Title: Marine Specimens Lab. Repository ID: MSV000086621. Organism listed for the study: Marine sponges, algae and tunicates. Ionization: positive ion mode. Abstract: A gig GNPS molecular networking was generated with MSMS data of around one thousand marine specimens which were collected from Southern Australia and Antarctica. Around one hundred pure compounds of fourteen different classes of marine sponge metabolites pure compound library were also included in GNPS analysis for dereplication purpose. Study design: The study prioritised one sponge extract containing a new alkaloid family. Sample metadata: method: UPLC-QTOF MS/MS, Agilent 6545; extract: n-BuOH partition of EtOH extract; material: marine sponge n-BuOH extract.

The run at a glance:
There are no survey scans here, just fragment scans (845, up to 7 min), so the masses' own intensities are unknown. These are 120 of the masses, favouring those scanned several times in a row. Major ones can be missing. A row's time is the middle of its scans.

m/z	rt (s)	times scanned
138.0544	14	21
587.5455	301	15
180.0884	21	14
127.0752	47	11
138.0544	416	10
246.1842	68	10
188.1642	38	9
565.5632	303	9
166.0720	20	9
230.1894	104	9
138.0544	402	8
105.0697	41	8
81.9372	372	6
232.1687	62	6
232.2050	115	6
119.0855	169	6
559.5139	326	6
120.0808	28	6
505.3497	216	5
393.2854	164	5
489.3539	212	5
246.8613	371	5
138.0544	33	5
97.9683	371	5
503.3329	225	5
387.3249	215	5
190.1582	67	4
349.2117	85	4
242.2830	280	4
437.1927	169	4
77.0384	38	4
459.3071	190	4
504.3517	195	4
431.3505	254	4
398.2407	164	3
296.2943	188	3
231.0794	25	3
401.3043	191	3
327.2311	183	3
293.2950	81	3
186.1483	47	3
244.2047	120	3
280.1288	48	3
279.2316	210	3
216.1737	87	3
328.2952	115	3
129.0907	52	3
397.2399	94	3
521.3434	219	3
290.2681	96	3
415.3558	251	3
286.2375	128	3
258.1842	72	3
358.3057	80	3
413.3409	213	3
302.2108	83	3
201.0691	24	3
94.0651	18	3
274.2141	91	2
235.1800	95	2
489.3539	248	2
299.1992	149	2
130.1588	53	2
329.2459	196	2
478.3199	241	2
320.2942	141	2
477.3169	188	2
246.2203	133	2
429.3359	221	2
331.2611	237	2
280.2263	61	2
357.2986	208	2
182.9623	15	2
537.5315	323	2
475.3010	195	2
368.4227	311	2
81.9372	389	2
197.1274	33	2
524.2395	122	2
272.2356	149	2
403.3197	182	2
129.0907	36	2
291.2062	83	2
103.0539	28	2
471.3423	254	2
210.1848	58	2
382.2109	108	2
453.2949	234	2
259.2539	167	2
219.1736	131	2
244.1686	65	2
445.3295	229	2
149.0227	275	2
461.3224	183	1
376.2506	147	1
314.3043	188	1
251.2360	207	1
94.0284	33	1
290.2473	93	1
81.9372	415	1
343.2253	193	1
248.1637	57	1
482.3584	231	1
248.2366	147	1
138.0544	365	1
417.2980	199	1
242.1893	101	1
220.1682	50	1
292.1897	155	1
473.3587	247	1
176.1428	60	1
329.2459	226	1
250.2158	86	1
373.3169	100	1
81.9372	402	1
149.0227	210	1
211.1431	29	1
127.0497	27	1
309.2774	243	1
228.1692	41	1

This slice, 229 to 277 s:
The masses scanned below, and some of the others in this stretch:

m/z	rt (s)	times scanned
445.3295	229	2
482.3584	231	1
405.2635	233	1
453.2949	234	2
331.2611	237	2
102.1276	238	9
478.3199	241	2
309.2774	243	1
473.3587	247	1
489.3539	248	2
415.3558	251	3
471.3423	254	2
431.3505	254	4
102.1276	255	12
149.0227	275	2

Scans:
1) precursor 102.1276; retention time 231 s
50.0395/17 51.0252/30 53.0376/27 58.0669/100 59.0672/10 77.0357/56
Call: Ion formula C6H16N+; adduct and structure open. A better scan would help confirm this. Some main peaks are unassigned, so the spectrum may be mixed.

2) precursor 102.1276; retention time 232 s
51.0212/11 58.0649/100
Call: Likely Triethylamine, CCN(CC)CC (C6H15N, [M+H]+). Estimated probability 0.76. Class: Organonitrogen compounds.
Peak assignments:
  m/z 58.0649 C3H8N+
Chance of each structure for C6H15N [M+H]+:
  Triethylamine, CCN(CC)CC (0.76)
  other (0.24)

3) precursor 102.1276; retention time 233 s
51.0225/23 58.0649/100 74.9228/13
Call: C6H16N+; most likely C6H15N as [M+H]+. No structure assigned. Estimated probability 0.97. Class: Organonitrogen compounds.
Peak assignments:
  m/z 58.0649 C3H8N+
Chance of each structure for C6H15N [M+H]+:
  Triethylamine, CCN(CC)CC (0.38)
  Dipropylamine, CCCNCCC (0.10)
  1,3-Dimethylbutylamine, CC(C)CC(C)N (0.09)
  other (0.43)

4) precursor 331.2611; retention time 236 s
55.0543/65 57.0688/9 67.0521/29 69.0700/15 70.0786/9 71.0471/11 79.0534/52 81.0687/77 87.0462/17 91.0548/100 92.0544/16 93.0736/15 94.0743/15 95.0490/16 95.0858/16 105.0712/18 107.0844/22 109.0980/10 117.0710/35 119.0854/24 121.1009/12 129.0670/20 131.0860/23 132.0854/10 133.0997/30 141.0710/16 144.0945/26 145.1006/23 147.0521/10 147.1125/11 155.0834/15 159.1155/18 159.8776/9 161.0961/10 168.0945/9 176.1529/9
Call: C22H35O2+; most likely C22H34O2 as [M+H]+. No structure assigned. Estimated probability 0.88.
Peak assignments:
  m/z 55.0543 C4H7+
  m/z 57.0688 C4H9+
  m/z 69.0700 C5H9+
  m/z 79.0534 C6H7+
  m/z 81.0687 C6H9+
  m/z 91.0548 C7H7+
  m/z 95.0490 C6H7O+
  m/z 95.0858 C7H11+
  m/z 105.0712 C8H9+
  m/z 107.0844 C8H11+
  m/z 117.0710 C9H9+
  m/z 119.0854 C9H11+
  m/z 121.1009 C9H13+
  m/z 131.0860 C10H11+
  m/z 133.0997 C10H13+
  m/z 141.0710 C11H9+
  m/z 145.1006 C11H13+
  m/z 159.1155 C12H15+
  m/z 161.0961 C11H13O+

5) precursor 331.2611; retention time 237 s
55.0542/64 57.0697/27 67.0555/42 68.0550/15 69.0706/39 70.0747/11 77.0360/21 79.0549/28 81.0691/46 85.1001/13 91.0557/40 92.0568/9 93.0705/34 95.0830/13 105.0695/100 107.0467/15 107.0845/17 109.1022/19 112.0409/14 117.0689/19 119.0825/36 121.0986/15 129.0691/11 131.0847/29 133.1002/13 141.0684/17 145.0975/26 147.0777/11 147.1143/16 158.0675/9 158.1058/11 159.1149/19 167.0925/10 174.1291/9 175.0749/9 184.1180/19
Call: Ion formula C22H35O2+; adduct and structure open. Estimated probability 0.96.
Peak assignments:
  m/z 55.0542 C4H7+
  m/z 57.0697 C4H9+
  m/z 67.0555 C5H7+
  m/z 69.0706 C5H9+
  m/z 79.0549 C6H7+
  m/z 81.0691 C6H9+
  m/z 85.1001 C6H13+
  m/z 93.0705 C7H9+
  m/z 105.0695 C8H9+
  m/z 107.0845 C8H11+
  m/z 109.1022 C8H13+
  m/z 117.0689 C9H9+
  m/z 129.0691 C10H9+
  m/z 131.0847 C10H11+
  m/z 133.1002 C10H13+
  m/z 141.0684 C11H9+
  m/z 175.0749 C11H11O2+

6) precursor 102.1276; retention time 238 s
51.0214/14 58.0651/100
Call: Likely Triethylamine, CCN(CC)CC (C6H15N, [M+H]+). Estimated probability 0.76. Class: Organonitrogen compounds.
Peak assignments:
  m/z 58.0651 C3H8N+
Chance of each structure for C6H15N [M+H]+:
  Triethylamine, CCN(CC)CC (0.76)
  other (0.24)

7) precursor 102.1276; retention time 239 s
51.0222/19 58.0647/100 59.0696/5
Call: Likely Triethylamine, CCN(CC)CC (C6H15N, [M+H]+). Estimated probability 0.76. Class: Organonitrogen compounds.
Peak assignments:
  m/z 58.0647 C3H8N+
Chance of each structure for C6H15N [M+H]+:
  Triethylamine, CCN(CC)CC (0.76)
  other (0.24)

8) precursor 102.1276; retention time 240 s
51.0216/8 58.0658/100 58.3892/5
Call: Likely Triethylamine, CCN(CC)CC (C6H15N, [M+H]+). Estimated probability 0.76. Class: Organonitrogen compounds.
Peak assignments:
  m/z 58.0658 C3H8N+
Chance of each structure for C6H15N [M+H]+:
  Triethylamine, CCN(CC)CC (0.76)
  other (0.24)

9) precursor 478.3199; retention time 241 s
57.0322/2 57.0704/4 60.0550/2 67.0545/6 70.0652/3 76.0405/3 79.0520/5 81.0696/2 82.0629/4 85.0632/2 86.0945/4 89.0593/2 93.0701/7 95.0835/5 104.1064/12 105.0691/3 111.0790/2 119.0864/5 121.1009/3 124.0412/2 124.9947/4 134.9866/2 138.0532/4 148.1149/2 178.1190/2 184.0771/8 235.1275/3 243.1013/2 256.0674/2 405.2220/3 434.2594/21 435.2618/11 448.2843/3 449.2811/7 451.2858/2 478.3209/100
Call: Small ions: 121.1009 C9H13+, 119.0864 C9H11+, 104.1064 C5H14NO+, 93.0701 C7H9+, 89.0593 C4H9O2+, 76.0405 C2H6NO2+, 70.0652 C4H8N+, 67.0545 C5H7+, 57.0704 C4H9+, 57.0322 C3H5O+. Commonly read as 104.1064 (choline), though other structures fit. No formula scored well. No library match.

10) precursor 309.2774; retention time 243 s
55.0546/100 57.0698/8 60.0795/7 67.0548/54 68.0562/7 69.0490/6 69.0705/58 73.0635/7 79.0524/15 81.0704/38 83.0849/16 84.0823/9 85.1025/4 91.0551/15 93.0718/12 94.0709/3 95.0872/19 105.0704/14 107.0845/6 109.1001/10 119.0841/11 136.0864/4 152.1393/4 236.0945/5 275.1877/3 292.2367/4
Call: Ion formula C20H37O2+; adduct and structure open. A better scan would help confirm this. Estimated probability 0.96.
Peak assignments:
  m/z 55.0546 C4H7+
  m/z 57.0698 C4H9+
  m/z 67.0548 C5H7+
  m/z 69.0705 C5H9+
  m/z 73.0635 C4H9O+
  m/z 81.0704 C6H9+
  m/z 83.0849 C6H11+
  m/z 91.0551 C7H7+
  m/z 105.0704 C8H9+
  m/z 107.0845 C8H11+
  m/z 109.1001 C8H13+
  m/z 119.0841 C9H11+

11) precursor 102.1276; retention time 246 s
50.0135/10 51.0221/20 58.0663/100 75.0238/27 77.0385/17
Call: C6H16N+; most likely C6H15N as [M+H]+. No structure assigned. Estimated probability 0.95. Class: Organonitrogen compounds.
Peak assignments:
  m/z 58.0663 C3H8N+
Chance of each structure for C6H15N [M+H]+:
  Triethylamine, CCN(CC)CC (0.38)
  1,3-Dimethylbutylamine, CC(C)CC(C)N (0.09)
  N,N-dimethylbutylamine, CCCCN(C)C (0.07)
  hexylamine, CCCCCCN (0.07)
  other (0.39)

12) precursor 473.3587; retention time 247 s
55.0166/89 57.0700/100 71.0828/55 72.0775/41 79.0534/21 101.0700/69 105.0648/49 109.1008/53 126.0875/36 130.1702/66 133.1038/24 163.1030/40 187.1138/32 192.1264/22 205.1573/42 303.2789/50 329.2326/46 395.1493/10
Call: Small ions: 105.0648 C3H9N2O2+, 101.0700 C4H9N2O+, 57.0700 C4H9+, 55.0166 C3H3O+. No formula scored well. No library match.

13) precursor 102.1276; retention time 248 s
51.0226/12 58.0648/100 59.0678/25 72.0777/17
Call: C6H16N+; most likely C6H15N as [M+H]+. No structure assigned. Estimated probability 0.98. Class: Organonitrogen compounds.
Peak assignments:
  m/z 58.0648 C3H8N+
Chance of each structure for C6H15N [M+H]+:
  Triethylamine, CCN(CC)CC (0.38)
  hexylamine, CCCCCCN (0.07)
  N,N-dimethylbutylamine, CCCCN(C)C (0.07)
  other (0.48)

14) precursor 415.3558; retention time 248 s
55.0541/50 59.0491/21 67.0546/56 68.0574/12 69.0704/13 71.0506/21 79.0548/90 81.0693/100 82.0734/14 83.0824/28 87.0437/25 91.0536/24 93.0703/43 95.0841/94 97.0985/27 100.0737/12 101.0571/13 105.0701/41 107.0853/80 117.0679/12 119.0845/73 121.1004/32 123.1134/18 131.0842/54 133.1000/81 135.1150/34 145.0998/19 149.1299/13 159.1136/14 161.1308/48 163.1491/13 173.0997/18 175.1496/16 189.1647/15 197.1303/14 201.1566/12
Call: C28H47O2+; most likely C28H46O2 as [M+H]+. No structure assigned. Estimated probability 0.79. Class: Steroids and steroid derivatives. A better scan would help confirm this.
Peak assignments:
  m/z 55.0541 C4H7+
  m/z 59.0491 C3H7O+
  m/z 67.0546 C5H7+
  m/z 69.0704 C5H9+
  m/z 79.0548 C6H7+
  m/z 81.0693 C6H9+
  m/z 87.0437 C4H7O2+
  m/z 91.0536 C7H7+
  m/z 93.0703 C7H9+
  m/z 95.0841 C7H11+
  m/z 105.0701 C8H9+
  m/z 107.0853 C8H11+
  m/z 119.0845 C9H11+
  m/z 121.1004 C9H13+
  m/z 131.0842 C10H11+
  m/z 133.1000 C10H13+
  m/z 145.0998 C11H13+
  m/z 161.1308 C12H17+
  m/z 163.1491 C12H19+
  m/z 189.1647 C14H21+
Chance of each structure for C28H46O2 [M+H]+:
  7-Ketocampesterol, CC(C)C(C)CCC(C)C1CCC2C3C(=O)C=C4CC(O)CCC4(C)C3CCC12C (0.11)
  CC(C)C(C)CCC(C)C1CCC2C3C(C=O)=C4CC(O)CCC4(C)C3CCC12C (0.09)
  5a-Campestan-3,6-dion, CC(C)C(C)CCC(C)C1CCC2C3CC(=O)C4CC(=O)CCC4(C)C3CCC12C (0.04)
  CCC(CCCC1CCC2C3C(=O)C=C4CC(O)CCC4(C)C3CCC12C)C(C)C (0.04)
  CC(CCCC(C)(C)C)C1CCC2C3C(=O)C=C4CC(O)CCC4(C)C3CCC12C (0.03)
  other (0.69)

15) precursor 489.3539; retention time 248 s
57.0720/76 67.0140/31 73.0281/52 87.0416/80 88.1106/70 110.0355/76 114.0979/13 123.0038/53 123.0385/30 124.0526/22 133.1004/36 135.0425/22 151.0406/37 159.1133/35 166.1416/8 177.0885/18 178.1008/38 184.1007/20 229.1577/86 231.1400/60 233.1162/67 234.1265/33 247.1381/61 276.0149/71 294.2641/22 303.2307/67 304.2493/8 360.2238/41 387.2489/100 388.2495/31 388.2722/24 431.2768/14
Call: Small ions: 88.1106 C5H14N+, 73.0281 C3H5O2+. No formula scored well. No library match.

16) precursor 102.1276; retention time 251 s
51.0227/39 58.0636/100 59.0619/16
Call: Likely Triethylamine, CCN(CC)CC (C6H15N, [M+H]+). Estimated probability 0.76. Class: Organonitrogen compounds.
Peak assignments:
  m/z 58.0636 C3H8N+
Chance of each structure for C6H15N [M+H]+:
  Triethylamine, CCN(CC)CC (0.76)
  other (0.24)

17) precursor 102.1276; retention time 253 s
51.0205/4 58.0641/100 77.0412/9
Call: C6H16N+; most likely C6H15N as [M+H]+. No structure assigned. Estimated probability 0.94. Class: Organonitrogen compounds.
Peak assignments:
  m/z 58.0641 C3H8N+
Chance of each structure for C6H15N [M+H]+:
  Triethylamine, CCN(CC)CC (0.35)
  4-methylpentan-1-amine, CC(C)CCCN (0.08)
  1,3-Dimethylbutylamine, CC(C)CC(C)N (0.07)
  other (0.50)

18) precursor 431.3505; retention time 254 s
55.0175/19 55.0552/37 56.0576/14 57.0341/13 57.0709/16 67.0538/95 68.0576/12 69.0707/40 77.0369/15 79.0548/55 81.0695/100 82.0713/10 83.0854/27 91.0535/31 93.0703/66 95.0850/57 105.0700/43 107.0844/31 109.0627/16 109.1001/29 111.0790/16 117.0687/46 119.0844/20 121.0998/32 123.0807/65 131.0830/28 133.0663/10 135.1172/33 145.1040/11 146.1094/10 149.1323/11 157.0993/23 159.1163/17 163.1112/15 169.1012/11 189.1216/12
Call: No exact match. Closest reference: Ergosterol peroxide, CC(C)C(C)C=CC(C)C1CCC2C1(C)CCC1C23C=CC2(CC(O)CCC12C)OO3 ([M+H]+ 429.3363), shifted by +2.0157 (+H2). Ion C28H47O3+, neutral C28H46O3. Most simply two more hydrogens (a reduced form), position undetermined. The link is tentative.
Peak assignments:
  m/z 55.0175 C3H3O+
  m/z 55.0552 C4H7+
  m/z 57.0341 C3H5O+
  m/z 57.0709 C4H9+
  m/z 67.0538 C5H7+
  m/z 69.0707 C5H9+
  m/z 79.0548 C6H7+
  m/z 81.0695 C6H9+
  m/z 83.0854 C6H11+
  m/z 91.0535 C7H7+
  m/z 93.0703 C7H9+
  m/z 95.0850 C7H11+
  m/z 105.0700 C8H9+
  m/z 107.0844 C8H11+
  m/z 109.1001 C8H13+
  m/z 111.0790 C7H11O+
  m/z 117.0687 C9H9+
  m/z 119.0844 C9H11+
  m/z 121.0998 C9H13+
  m/z 123.0807 C8H11O+
  m/z 135.1172 C10H15+
  m/z 149.1323 C11H17+
  m/z 159.1163 C12H15+
  m/z 163.1112 C11H15O+

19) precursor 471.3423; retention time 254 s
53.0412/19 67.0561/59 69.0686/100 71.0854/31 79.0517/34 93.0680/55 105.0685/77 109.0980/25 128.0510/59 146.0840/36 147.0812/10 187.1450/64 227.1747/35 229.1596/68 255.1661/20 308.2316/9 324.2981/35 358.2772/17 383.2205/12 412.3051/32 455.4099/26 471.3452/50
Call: Tentative composition C28H48NaO4+. This ion alone may not settle the call. Estimated probability 0.58.
Peak assignments:
  m/z 69.0686 C5H9+
  m/z 71.0854 C5H11+
  m/z 147.0812 C10H11O+
  m/z 229.1596 C16H21O+
  m/z 471.3452 precursor

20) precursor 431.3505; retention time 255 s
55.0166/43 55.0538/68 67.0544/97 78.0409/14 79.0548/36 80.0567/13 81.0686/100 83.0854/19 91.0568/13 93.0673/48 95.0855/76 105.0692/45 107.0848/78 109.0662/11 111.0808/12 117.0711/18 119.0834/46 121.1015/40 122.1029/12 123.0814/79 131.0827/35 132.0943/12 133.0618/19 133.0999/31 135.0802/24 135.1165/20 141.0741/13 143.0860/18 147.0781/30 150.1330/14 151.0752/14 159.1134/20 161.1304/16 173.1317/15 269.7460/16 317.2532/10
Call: Tentative composition C28H47O3+. Estimated probability 0.78.
Peak assignments:
  m/z 55.0166 C3H3O+
  m/z 55.0538 C4H7+
  m/z 67.0544 C5H7+
  m/z 79.0548 C6H7+
  m/z 81.0686 C6H9+
  m/z 83.0854 C6H11+
  m/z 95.0855 C7H11+
  m/z 105.0692 C8H9+
  m/z 107.0848 C8H11+
  m/z 111.0808 C7H11O+
  m/z 117.0711 C9H9+
  m/z 121.1015 C9H13+
  m/z 123.0814 C8H11O+
  m/z 133.0999 C10H13+
  m/z 135.0802 C9H11O+
  m/z 135.1165 C10H15+
  m/z 143.0860 C11H11+
  m/z 151.0752 C9H11O2+
  m/z 173.1317 C13H17+

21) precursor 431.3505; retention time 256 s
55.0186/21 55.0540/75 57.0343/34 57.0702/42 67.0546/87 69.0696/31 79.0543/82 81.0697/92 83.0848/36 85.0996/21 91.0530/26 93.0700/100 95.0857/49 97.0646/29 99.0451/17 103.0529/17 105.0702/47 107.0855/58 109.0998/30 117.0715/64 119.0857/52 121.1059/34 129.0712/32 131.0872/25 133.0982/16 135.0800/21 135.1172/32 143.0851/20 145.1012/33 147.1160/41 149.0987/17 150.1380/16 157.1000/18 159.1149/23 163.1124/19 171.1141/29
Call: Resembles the [M+H]+ spectrum of Ergosterol peroxide (CC(C)C(C)C=CC(C)C1CCC2C1(C)CCC1C23C=CC2(CC(O)CCC12C)OO3, m/z 429.3363); the precursor differs by +H2. So [M+H]+ of C28H46O3. Likely change: two more hydrogens (a reduced form). The scaffold is a hypothesis.
Peak assignments:
  m/z 55.0186 C3H3O+
  m/z 55.0540 C4H7+
  m/z 57.0343 C3H5O+
  m/z 57.0702 C4H9+
  m/z 67.0546 C5H7+
  m/z 69.0696 C5H9+
  m/z 79.0543 C6H7+
  m/z 81.0697 C6H9+
  m/z 83.0848 C6H11+
  m/z 85.0996 C6H13+
  m/z 91.0530 C7H7+
  m/z 93.0700 C7H9+
  m/z 95.0857 C7H11+
  m/z 97.0646 C6H9O+
  m/z 103.0529 C8H7+
  m/z 105.0702 C8H9+
  m/z 107.0855 C8H11+
  m/z 109.0998 C8H13+
  m/z 119.0857 C9H11+
  m/z 129.0712 C10H9+
  m/z 135.0800 C9H11O+
  m/z 135.1172 C10H15+
  m/z 143.0851 C11H11+
  m/z 145.1012 C11H13+
  m/z 147.1160 C11H15+
  m/z 157.1000 C12H13+
  m/z 163.1124 C11H15O+

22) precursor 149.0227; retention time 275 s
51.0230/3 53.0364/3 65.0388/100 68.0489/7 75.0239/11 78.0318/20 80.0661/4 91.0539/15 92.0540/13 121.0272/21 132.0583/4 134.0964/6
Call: Ion formula C8H5O3+; adduct and structure open. Estimated probability 0.99.
Peak assignments:
  m/z 65.0388 C5H5+
  m/z 121.0272 C7H5O2+

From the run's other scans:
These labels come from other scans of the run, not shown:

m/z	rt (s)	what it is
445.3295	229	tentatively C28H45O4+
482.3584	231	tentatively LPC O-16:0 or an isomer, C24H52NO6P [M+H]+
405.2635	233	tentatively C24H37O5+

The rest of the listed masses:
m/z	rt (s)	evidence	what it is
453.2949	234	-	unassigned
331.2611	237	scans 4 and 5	probably C22H34O2 [M+H]+
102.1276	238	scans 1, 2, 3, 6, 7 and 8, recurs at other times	likely Triethylamine, C6H15N [M+H]+, usually a lab contaminant (perhaps background, or a peak's tail)
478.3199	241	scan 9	unassigned
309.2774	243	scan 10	probably C20H37O2+
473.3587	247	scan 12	unassigned
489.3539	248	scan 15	unassigned
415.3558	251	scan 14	probably C28H46O2 [M+H]+
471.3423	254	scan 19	tentatively C28H48NaO4+
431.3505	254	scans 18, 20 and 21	probably C28H46O3 [M+H]+
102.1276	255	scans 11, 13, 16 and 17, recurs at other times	likely Triethylamine, C6H15N [M+H]+, usually a lab contaminant (perhaps background, or a peak's tail)
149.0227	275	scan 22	C8H5O3+